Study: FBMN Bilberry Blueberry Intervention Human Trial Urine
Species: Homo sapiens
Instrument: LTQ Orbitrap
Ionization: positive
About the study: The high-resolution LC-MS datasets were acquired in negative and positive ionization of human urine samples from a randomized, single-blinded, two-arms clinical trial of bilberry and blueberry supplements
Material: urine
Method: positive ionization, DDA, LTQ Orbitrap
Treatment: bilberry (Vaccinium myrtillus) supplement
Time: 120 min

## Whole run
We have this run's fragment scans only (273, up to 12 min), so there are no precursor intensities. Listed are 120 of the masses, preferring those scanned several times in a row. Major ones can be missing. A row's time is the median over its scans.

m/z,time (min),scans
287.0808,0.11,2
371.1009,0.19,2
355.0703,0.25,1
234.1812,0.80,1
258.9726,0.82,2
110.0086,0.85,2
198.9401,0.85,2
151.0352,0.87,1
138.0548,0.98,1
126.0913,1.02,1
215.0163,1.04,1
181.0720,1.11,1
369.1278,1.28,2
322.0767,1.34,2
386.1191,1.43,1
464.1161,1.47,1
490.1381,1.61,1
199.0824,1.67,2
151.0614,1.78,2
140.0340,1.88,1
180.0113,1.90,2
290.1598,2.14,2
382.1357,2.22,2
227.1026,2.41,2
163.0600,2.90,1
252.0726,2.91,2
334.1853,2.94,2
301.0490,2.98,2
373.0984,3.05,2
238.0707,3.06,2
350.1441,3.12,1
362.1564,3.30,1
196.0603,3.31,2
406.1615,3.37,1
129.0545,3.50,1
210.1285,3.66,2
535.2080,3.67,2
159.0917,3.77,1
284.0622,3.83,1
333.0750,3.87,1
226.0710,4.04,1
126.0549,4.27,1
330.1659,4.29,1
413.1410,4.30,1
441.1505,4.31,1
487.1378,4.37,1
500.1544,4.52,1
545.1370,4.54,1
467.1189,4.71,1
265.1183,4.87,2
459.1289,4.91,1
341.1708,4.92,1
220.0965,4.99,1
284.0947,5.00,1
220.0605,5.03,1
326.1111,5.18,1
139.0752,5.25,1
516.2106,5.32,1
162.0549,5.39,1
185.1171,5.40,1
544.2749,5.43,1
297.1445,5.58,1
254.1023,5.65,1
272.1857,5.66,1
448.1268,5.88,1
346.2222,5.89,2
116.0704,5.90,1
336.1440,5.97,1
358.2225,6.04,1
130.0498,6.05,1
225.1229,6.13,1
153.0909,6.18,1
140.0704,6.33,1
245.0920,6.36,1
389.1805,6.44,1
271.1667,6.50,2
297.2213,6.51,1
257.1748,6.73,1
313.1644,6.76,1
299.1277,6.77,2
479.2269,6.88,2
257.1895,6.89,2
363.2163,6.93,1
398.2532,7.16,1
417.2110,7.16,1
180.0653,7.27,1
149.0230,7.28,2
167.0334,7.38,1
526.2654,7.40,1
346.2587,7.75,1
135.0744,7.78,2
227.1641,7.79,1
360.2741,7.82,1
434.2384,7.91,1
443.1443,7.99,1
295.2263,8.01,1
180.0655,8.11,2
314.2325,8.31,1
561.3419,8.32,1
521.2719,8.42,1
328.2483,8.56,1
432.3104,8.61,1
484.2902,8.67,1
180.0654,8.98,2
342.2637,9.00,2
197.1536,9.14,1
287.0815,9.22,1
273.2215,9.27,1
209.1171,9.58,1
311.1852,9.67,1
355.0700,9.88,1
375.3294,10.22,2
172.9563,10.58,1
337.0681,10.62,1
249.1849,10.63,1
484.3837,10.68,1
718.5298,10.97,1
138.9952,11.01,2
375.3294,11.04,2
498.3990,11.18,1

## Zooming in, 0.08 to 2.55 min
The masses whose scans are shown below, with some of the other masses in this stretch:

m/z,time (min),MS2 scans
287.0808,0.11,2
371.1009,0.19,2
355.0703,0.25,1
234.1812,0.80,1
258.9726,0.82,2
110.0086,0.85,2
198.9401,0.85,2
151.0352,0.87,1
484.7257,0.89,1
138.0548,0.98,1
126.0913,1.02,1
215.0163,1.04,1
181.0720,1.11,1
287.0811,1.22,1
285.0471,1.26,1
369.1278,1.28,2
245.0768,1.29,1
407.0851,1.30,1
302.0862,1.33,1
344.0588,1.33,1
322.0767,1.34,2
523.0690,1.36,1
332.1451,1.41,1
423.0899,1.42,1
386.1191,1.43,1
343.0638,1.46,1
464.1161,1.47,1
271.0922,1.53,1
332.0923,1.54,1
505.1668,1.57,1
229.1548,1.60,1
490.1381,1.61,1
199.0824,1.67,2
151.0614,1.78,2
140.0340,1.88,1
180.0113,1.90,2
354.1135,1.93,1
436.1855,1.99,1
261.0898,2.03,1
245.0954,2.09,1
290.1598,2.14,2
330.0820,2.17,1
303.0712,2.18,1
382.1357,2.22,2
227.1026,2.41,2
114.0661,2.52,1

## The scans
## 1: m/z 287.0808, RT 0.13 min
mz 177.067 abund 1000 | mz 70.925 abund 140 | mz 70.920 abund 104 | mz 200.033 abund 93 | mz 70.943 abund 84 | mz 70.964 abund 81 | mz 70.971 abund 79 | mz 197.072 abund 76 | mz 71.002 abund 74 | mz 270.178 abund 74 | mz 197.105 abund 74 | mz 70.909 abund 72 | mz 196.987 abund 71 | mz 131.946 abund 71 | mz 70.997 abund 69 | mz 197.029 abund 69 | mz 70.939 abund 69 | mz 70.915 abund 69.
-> Ion formula probably C9H21O6P2+. A better scan would help confirm this.
Candidates for C9H20O6P2 [M+H]+, with the chance of each: CCC1(COP(C)(=O)OC)COP(C)(=O)OC1 0.24; something else 0.76
Peaks: 177.067 C7H14O3P+

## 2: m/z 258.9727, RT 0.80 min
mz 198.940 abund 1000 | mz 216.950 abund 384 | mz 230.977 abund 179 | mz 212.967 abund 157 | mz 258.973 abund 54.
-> Reads as inorganic or metal-containing ion.

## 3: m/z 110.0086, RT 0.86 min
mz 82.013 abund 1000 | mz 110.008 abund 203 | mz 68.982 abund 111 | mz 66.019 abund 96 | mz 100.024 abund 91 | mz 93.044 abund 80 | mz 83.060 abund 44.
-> Reads as magnesium adduct ion (MgC3H4NO2+).

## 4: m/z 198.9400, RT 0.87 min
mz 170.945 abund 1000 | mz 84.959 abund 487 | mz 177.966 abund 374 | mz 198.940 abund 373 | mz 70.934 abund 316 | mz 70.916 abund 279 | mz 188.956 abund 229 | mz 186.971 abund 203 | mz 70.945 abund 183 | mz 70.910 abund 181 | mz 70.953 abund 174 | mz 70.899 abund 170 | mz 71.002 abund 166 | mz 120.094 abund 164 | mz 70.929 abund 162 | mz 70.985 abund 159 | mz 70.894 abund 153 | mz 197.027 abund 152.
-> Reads as inorganic or metal-containing ion.

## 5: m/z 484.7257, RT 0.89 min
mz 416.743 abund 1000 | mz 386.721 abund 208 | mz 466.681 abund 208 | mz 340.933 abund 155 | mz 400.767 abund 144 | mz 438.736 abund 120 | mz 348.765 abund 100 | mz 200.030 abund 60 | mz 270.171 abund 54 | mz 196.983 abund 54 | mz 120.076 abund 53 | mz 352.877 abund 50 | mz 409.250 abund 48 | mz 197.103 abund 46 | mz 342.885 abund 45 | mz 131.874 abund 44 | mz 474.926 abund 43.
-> Reads as inorganic or metal-containing ion.

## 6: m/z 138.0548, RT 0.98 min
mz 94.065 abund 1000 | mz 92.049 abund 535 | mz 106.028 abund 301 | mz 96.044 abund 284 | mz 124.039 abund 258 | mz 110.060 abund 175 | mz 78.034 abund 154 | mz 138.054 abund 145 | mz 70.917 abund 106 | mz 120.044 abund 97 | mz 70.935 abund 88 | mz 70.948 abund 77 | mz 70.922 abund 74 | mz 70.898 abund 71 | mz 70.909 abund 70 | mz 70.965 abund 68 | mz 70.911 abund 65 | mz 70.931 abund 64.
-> The ion is C7H8NO2+.
Peaks: 138.054 precursor; 124.039 C6H6NO2+ loss of CH2; 120.044 C7H6NO+ loss of H2O; 110.060 C6H8NO+ loss of CO; 106.028 C6H4NO+ loss of CH4O; 96.044 C5H6NO+ loss of C2H2O; 94.065 C6H8N+ loss of CO2; 92.049 C6H6N+ loss of CH2O2; 78.034 C5H4N+ loss of C2H4O2

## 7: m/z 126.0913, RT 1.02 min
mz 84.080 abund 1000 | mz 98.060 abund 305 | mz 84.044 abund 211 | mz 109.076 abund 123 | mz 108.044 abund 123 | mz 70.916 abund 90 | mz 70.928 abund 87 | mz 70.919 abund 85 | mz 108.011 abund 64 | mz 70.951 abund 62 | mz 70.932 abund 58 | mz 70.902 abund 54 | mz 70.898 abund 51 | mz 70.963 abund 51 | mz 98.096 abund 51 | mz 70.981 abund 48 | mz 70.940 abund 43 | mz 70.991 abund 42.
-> Ion formula probably C7H12NO+. A better scan would help confirm this.
Peaks: 98.096 C6H12N+ loss of CO; 98.060 C5H8NO+ loss of C2H4; 84.080 C5H10N+ loss of C2H2O; 84.044 C4H6NO+ loss of C3H6

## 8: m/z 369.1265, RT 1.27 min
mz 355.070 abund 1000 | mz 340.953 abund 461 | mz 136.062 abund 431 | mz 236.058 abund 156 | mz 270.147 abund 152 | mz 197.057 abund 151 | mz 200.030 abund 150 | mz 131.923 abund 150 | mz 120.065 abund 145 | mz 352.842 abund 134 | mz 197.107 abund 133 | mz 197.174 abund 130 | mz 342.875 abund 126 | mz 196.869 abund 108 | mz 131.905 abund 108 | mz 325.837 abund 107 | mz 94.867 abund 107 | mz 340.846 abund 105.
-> No annotation.

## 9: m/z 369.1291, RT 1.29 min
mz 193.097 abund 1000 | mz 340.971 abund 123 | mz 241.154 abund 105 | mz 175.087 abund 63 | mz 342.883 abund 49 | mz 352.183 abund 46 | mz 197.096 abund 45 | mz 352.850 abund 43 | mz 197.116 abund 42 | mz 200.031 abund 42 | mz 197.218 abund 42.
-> Ion formula probably C16H21N2O8+.
Candidates for C16H20N2O8 [M+H]+, with the chance of each: 3-hydroxycotinine glucuronide, CN1C(=O)C(OC2OC(C(=O)O)C(O)C(O)C2O)CC1c1cccnc1 0.45; something else 0.55
Peaks: 197.096 C14H13O+; 193.097 C10H13N2O2+; 175.087 C10H11N2O+

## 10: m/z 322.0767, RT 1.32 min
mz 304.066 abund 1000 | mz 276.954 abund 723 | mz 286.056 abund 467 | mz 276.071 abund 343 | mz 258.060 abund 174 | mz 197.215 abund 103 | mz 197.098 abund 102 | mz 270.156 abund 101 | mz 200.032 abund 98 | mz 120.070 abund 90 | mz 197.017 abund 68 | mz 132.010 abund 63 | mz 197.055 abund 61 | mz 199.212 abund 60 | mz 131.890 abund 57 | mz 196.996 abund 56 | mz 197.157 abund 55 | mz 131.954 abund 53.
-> Ion formula probably C11H16NO10+. A better scan would help confirm this.
Peaks: 304.066 C11H14NO9+ loss of H2O; 286.056 C11H12NO8+ loss of 2 H2O; 276.071 C10H14NO8+ loss of CH2O2; 258.060 C10H12NO7+ loss of CH2O2 + H2O

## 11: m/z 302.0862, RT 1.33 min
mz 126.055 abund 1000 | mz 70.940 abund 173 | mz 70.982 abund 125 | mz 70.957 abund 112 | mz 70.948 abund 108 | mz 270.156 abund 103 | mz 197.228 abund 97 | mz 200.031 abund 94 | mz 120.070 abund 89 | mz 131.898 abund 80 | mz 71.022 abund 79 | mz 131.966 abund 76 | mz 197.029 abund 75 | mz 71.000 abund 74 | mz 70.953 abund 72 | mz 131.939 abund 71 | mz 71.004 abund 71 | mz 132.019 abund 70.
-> Mass differences fit C6H8O6 to 126.055.

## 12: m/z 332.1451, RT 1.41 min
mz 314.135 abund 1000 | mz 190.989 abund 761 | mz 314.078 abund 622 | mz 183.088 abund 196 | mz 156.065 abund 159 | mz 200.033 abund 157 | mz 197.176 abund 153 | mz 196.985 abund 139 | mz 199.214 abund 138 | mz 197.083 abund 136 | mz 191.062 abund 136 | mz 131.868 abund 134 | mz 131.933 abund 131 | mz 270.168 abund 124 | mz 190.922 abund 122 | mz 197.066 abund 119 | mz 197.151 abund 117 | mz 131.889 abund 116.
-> Ion formula probably C19H20F2NO2+. A better scan would help confirm this. Much of the strong signal is not assigned to this ion.

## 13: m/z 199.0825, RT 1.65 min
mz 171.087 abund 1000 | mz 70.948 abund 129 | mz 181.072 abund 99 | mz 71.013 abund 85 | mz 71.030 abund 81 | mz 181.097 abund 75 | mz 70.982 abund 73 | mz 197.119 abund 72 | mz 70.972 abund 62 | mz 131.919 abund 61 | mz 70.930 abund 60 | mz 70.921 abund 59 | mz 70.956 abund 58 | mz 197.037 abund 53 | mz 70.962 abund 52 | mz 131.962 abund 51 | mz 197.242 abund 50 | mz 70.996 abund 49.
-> C7H11N4O3+; most likely C7H10N4O3 as [M+H]+. No structure assigned.
Candidates for C7H10N4O3 [M+H]+, with the chance of each: 6-Amino-5-formamido-1,3-dimethyluracil, Cn1c(N)c(NC=O)c(=O)n(C)c1=O 0.13; 6-Amino-5-(N-methylformylamino)-1-methyluracil, CN(C=O)c1c(N)n(C)c(=O)[nH]c1=O 0.08; CN(C=O)c1c(N)[nH]c(=O)n(C)c1=O 0.04; something else 0.75
Peaks: 181.072 C7H9N4O2+ loss of H2O; 171.087 C6H11N4O2+ loss of CO; 71.013 C3H3O2+

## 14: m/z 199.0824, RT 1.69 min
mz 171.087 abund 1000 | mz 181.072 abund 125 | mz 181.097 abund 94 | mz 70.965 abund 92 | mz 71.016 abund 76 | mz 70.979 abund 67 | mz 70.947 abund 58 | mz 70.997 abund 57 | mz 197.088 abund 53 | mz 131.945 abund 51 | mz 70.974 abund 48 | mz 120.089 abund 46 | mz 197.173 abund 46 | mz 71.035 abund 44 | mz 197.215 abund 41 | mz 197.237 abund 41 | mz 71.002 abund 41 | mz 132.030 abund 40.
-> Tentatively 6-Amino-5-formamido-1,3-dimethyluracil, Cn1c(N)c(NC=O)c(=O)n(C)c1=O (C7H10N4O3, [M+H]+). Likely class: Diazines.
Candidates for C7H10N4O3 [M+H]+, with the chance of each: 6-Amino-5-formamido-1,3-dimethyluracil, Cn1c(N)c(NC=O)c(=O)n(C)c1=O 0.63; something else 0.37
Peaks: 181.072 C7H9N4O2+ loss of H2O; 171.087 C6H11N4O2+ loss of CO

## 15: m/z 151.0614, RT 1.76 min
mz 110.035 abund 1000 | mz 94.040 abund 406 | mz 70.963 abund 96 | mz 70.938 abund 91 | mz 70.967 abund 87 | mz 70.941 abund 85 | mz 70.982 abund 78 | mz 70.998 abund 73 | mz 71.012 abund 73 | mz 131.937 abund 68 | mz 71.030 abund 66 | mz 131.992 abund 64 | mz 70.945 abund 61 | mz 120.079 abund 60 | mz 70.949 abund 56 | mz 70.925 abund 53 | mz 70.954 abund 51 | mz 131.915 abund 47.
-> The ion is C6H7N4O+. A better scan would help confirm this.
Peaks: 110.035 C4H4N3O+ loss of C2H3N; 94.040 C4H4N3+ loss of C2H3NO

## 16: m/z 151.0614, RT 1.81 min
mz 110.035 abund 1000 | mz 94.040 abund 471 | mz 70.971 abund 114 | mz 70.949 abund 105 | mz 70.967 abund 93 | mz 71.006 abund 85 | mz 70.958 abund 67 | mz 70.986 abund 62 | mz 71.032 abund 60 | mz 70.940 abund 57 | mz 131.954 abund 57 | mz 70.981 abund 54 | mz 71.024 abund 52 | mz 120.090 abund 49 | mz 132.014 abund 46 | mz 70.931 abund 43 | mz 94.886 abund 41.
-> The ion is C6H7N4O+. A better scan would help confirm this.
Peaks: 110.035 C4H4N3O+ loss of C2H3N; 94.040 C4H4N3+ loss of C2H3NO; 71.024 C2H3N2O+ loss of C4H4N2

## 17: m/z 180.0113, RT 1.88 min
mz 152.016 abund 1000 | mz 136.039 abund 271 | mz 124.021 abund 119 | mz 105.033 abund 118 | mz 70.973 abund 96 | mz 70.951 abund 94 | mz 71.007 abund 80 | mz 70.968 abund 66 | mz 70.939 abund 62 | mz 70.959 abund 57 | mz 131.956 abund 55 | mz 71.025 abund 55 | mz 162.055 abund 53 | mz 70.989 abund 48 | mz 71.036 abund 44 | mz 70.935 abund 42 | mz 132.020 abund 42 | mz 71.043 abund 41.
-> C8H6NO2S+; most likely C8H5NO2S as [M+H]+. No structure assigned. A better scan would help confirm this.
Peaks: 152.016 C7H6NOS+ loss of CO; 136.039 C7H6NO2+ loss of CS; 124.021 C6H6NS+ loss of C2O2; 105.033 C7H5O+ loss of CHNOS

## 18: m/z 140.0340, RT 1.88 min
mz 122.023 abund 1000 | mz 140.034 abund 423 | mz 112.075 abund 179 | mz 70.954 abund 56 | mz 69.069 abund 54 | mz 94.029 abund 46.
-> C6H6NO3+; most likely C6H5NO3 as [M+H]+. No structure assigned.
Candidates for C6H5NO3 [M+H]+, with the chance of each: 2-oxo-1H-pyridine-3-carboxylic acid, O=C(O)c1ccc[nH]c1=O 0.08; 2-nitrophenol, O=[N+]([O-])c1ccccc1O 0.03; something else 0.89
Peaks: 140.034 precursor; 122.023 C6H4NO2+ loss of H2O; 94.029 C5H4NO+ loss of CH2O2

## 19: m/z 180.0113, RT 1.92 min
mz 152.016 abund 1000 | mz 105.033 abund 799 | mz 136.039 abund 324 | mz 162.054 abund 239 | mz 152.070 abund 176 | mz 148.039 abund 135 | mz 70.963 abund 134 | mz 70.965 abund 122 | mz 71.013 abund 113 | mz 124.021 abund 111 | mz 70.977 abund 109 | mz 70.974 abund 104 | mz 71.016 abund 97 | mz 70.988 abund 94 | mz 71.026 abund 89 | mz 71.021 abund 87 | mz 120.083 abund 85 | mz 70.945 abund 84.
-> Ion formula probably C8H6NO2S+.
Peaks: 152.016 C7H6NOS+ loss of CO; 148.039 C8H6NO2+ loss of S; 136.039 C7H6NO2+ loss of CS; 124.021 C6H6NS+ loss of C2O2; 105.033 C7H5O+ loss of CHNOS; 71.013 C3H3O2+

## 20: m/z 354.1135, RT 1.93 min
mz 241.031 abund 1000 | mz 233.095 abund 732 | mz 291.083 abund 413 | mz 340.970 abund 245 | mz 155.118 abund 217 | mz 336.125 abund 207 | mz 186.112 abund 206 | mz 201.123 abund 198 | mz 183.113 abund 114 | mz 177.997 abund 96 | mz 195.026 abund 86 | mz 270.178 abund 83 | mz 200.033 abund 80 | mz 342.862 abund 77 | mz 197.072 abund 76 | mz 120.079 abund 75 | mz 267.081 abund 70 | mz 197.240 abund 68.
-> Not annotated.

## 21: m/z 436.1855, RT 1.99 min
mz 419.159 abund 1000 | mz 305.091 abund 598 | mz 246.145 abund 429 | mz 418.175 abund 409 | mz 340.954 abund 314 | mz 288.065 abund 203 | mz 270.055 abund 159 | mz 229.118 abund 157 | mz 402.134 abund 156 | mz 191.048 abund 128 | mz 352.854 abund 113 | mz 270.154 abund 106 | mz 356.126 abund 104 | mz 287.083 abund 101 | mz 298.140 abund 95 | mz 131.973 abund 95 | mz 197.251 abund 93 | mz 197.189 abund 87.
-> C16H30N5O7S+; most likely C16H29N5O7S as [M+H]+. No structure assigned. Likely class: Polypeptides.
Candidates for C16H29N5O7S [M+H]+, with the chance of each: CC(C)CC(NC(=O)C(CC(N)=O)NC(=O)C(CO)NC(=O)C(N)CS)C(=O)O (in silico) 0.06; CCC(C)C(NC(=O)C(CC(N)=O)NC(=O)C(CO)NC(=O)C(N)CS)C(=O)O (in silico) 0.04; something else 0.90
Peaks: 419.159 C16H27N4O7S+ loss of NH3; 418.175 C16H28N5O6S+ loss of H2O; 356.126 C15H22N3O5S+; 305.091 C10H17N4O5S+; 288.065 C10H14N3O5S+; 287.083 C13H13N5OS+•; 270.154 C10H24NO7+; 270.055 C12H14O5S+•; 246.145 C10H20N3O4+; 229.118 C10H17N2O4+; 197.189 C13H25O+

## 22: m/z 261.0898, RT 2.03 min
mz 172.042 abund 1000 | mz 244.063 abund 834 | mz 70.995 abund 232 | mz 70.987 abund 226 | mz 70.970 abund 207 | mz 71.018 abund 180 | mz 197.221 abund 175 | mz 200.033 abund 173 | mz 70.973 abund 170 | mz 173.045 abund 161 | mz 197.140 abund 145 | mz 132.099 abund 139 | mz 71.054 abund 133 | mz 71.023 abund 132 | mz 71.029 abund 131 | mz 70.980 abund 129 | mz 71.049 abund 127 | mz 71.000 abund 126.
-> Ion formula probably C10H17N2O4S+.

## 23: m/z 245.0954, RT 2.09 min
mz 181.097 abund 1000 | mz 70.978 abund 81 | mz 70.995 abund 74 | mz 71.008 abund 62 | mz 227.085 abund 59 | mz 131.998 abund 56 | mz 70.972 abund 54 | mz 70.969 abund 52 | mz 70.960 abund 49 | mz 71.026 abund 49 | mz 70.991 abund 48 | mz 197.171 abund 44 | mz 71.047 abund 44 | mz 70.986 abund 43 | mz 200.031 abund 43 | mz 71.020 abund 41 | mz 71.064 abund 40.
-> Ion formula probably C10H17N2O3S+.
Candidates for C10H16N2O3S [M+H]+, with the chance of each: Cyclo(L-Pro-OMet), C[S+]([O-])CCC1NC(=O)C2CCCN2C1=O 0.12; something else 0.88
Peaks: 227.085 C10H15N2O2S+ loss of H2O; 181.097 C9H13N2O2+ loss of CH4OS; 70.995 C3H3S+

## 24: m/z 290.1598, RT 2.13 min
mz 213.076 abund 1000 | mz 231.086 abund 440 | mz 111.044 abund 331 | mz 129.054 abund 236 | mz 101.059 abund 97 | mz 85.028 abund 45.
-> The ion is C13H24NO6+. Likely class: Fatty Acyls.
Peaks: 231.086 C10H15O6+ loss of C3H9N; 213.076 C10H13O5+; 129.054 C6H9O3+; 111.044 C6H7O2+; 101.059 C5H9O2+; 85.028 C4H5O2+

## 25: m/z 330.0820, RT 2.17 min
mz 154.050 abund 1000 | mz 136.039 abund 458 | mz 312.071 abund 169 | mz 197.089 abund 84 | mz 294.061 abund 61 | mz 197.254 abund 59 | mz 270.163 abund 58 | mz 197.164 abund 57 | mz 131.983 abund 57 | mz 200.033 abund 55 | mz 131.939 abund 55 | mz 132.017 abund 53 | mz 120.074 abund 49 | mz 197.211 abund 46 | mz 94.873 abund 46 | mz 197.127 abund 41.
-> The ion is C13H16NO9+. A better scan would help confirm this.
Peaks: 312.071 C13H14NO8+ loss of H2O; 154.050 C7H8NO3+; 136.039 C7H6NO2+

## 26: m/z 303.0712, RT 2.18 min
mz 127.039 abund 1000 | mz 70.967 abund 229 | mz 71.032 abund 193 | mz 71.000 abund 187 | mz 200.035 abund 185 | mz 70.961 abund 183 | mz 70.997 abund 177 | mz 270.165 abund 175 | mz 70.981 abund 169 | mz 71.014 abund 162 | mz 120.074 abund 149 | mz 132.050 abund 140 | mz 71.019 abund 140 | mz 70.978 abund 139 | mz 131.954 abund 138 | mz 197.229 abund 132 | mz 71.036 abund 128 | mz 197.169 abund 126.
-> Mass differences fit C6H8O6 to 127.039.

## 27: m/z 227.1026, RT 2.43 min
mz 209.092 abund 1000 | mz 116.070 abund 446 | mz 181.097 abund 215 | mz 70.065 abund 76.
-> C10H15N2O4+; most likely C10H14N2O4 as [M+H]+. No structure assigned.
Peaks: 209.092 C10H13N2O3+ loss of H2O; 181.097 C9H13N2O2+ loss of CH2O2; 116.070 C5H10NO2+; 70.065 C4H8N+

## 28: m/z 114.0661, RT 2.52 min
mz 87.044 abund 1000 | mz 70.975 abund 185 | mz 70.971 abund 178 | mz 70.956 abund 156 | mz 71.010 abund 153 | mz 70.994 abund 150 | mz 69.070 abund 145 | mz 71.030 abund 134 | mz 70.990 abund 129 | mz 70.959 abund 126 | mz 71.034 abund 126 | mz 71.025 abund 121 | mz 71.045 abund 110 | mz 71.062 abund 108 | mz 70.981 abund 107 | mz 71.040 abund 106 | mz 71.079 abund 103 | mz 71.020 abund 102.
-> Ion formula probably C4H8N3O+. Much of the strong signal is not assigned to this ion.

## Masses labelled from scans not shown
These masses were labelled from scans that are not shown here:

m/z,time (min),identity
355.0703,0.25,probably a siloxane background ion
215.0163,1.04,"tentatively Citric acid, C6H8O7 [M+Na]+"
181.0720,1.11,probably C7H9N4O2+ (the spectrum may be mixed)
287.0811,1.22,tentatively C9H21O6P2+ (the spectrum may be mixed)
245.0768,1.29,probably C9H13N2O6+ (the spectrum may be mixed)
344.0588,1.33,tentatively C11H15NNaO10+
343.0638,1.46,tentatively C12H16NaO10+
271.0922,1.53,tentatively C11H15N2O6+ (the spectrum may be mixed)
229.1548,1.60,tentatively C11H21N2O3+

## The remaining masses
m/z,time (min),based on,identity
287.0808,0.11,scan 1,tentatively C9H21O6P2+
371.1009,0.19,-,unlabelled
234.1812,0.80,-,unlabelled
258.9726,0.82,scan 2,probably an inorganic or metal-containing ion
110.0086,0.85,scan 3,probably a magnesium adduct ion
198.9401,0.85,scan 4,probably an inorganic or metal-containing ion
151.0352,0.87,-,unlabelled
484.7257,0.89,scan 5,probably an inorganic or metal-containing ion
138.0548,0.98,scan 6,C7H8NO2+
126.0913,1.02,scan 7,tentatively C7H12NO+
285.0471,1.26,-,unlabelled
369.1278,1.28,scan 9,tentatively C16H21N2O8+
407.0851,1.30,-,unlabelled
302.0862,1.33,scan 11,unlabelled
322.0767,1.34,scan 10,tentatively C11H16NO10+
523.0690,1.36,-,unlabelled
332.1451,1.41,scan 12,tentatively C19H20F2NO2+ (the spectrum may be mixed)
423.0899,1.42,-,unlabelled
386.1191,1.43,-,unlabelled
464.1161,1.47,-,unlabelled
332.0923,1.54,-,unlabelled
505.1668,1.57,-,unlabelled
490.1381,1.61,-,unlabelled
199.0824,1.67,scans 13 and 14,"tentatively 6-Amino-5-formamido-1,3-dimethyluracil, C7H10N4O3 [M+H]+"
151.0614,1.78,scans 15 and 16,probably C6H7N4O+
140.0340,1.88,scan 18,probably C6H5NO3 [M+H]+
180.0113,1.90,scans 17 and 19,probably C8H5NO2S [M+H]+
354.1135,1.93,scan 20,unlabelled
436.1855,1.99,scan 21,probably C16H29N5O7S [M+H]+
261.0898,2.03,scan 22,tentatively C10H17N2O4S+
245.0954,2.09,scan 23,tentatively C10H17N2O3S+
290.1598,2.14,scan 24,C13H24NO6+
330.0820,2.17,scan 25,probably C13H16NO9+
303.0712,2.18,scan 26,unlabelled
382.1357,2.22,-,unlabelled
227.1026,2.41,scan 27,probably C10H14N2O4 [M+H]+
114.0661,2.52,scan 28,tentatively C4H8N3O+ (the spectrum may be mixed)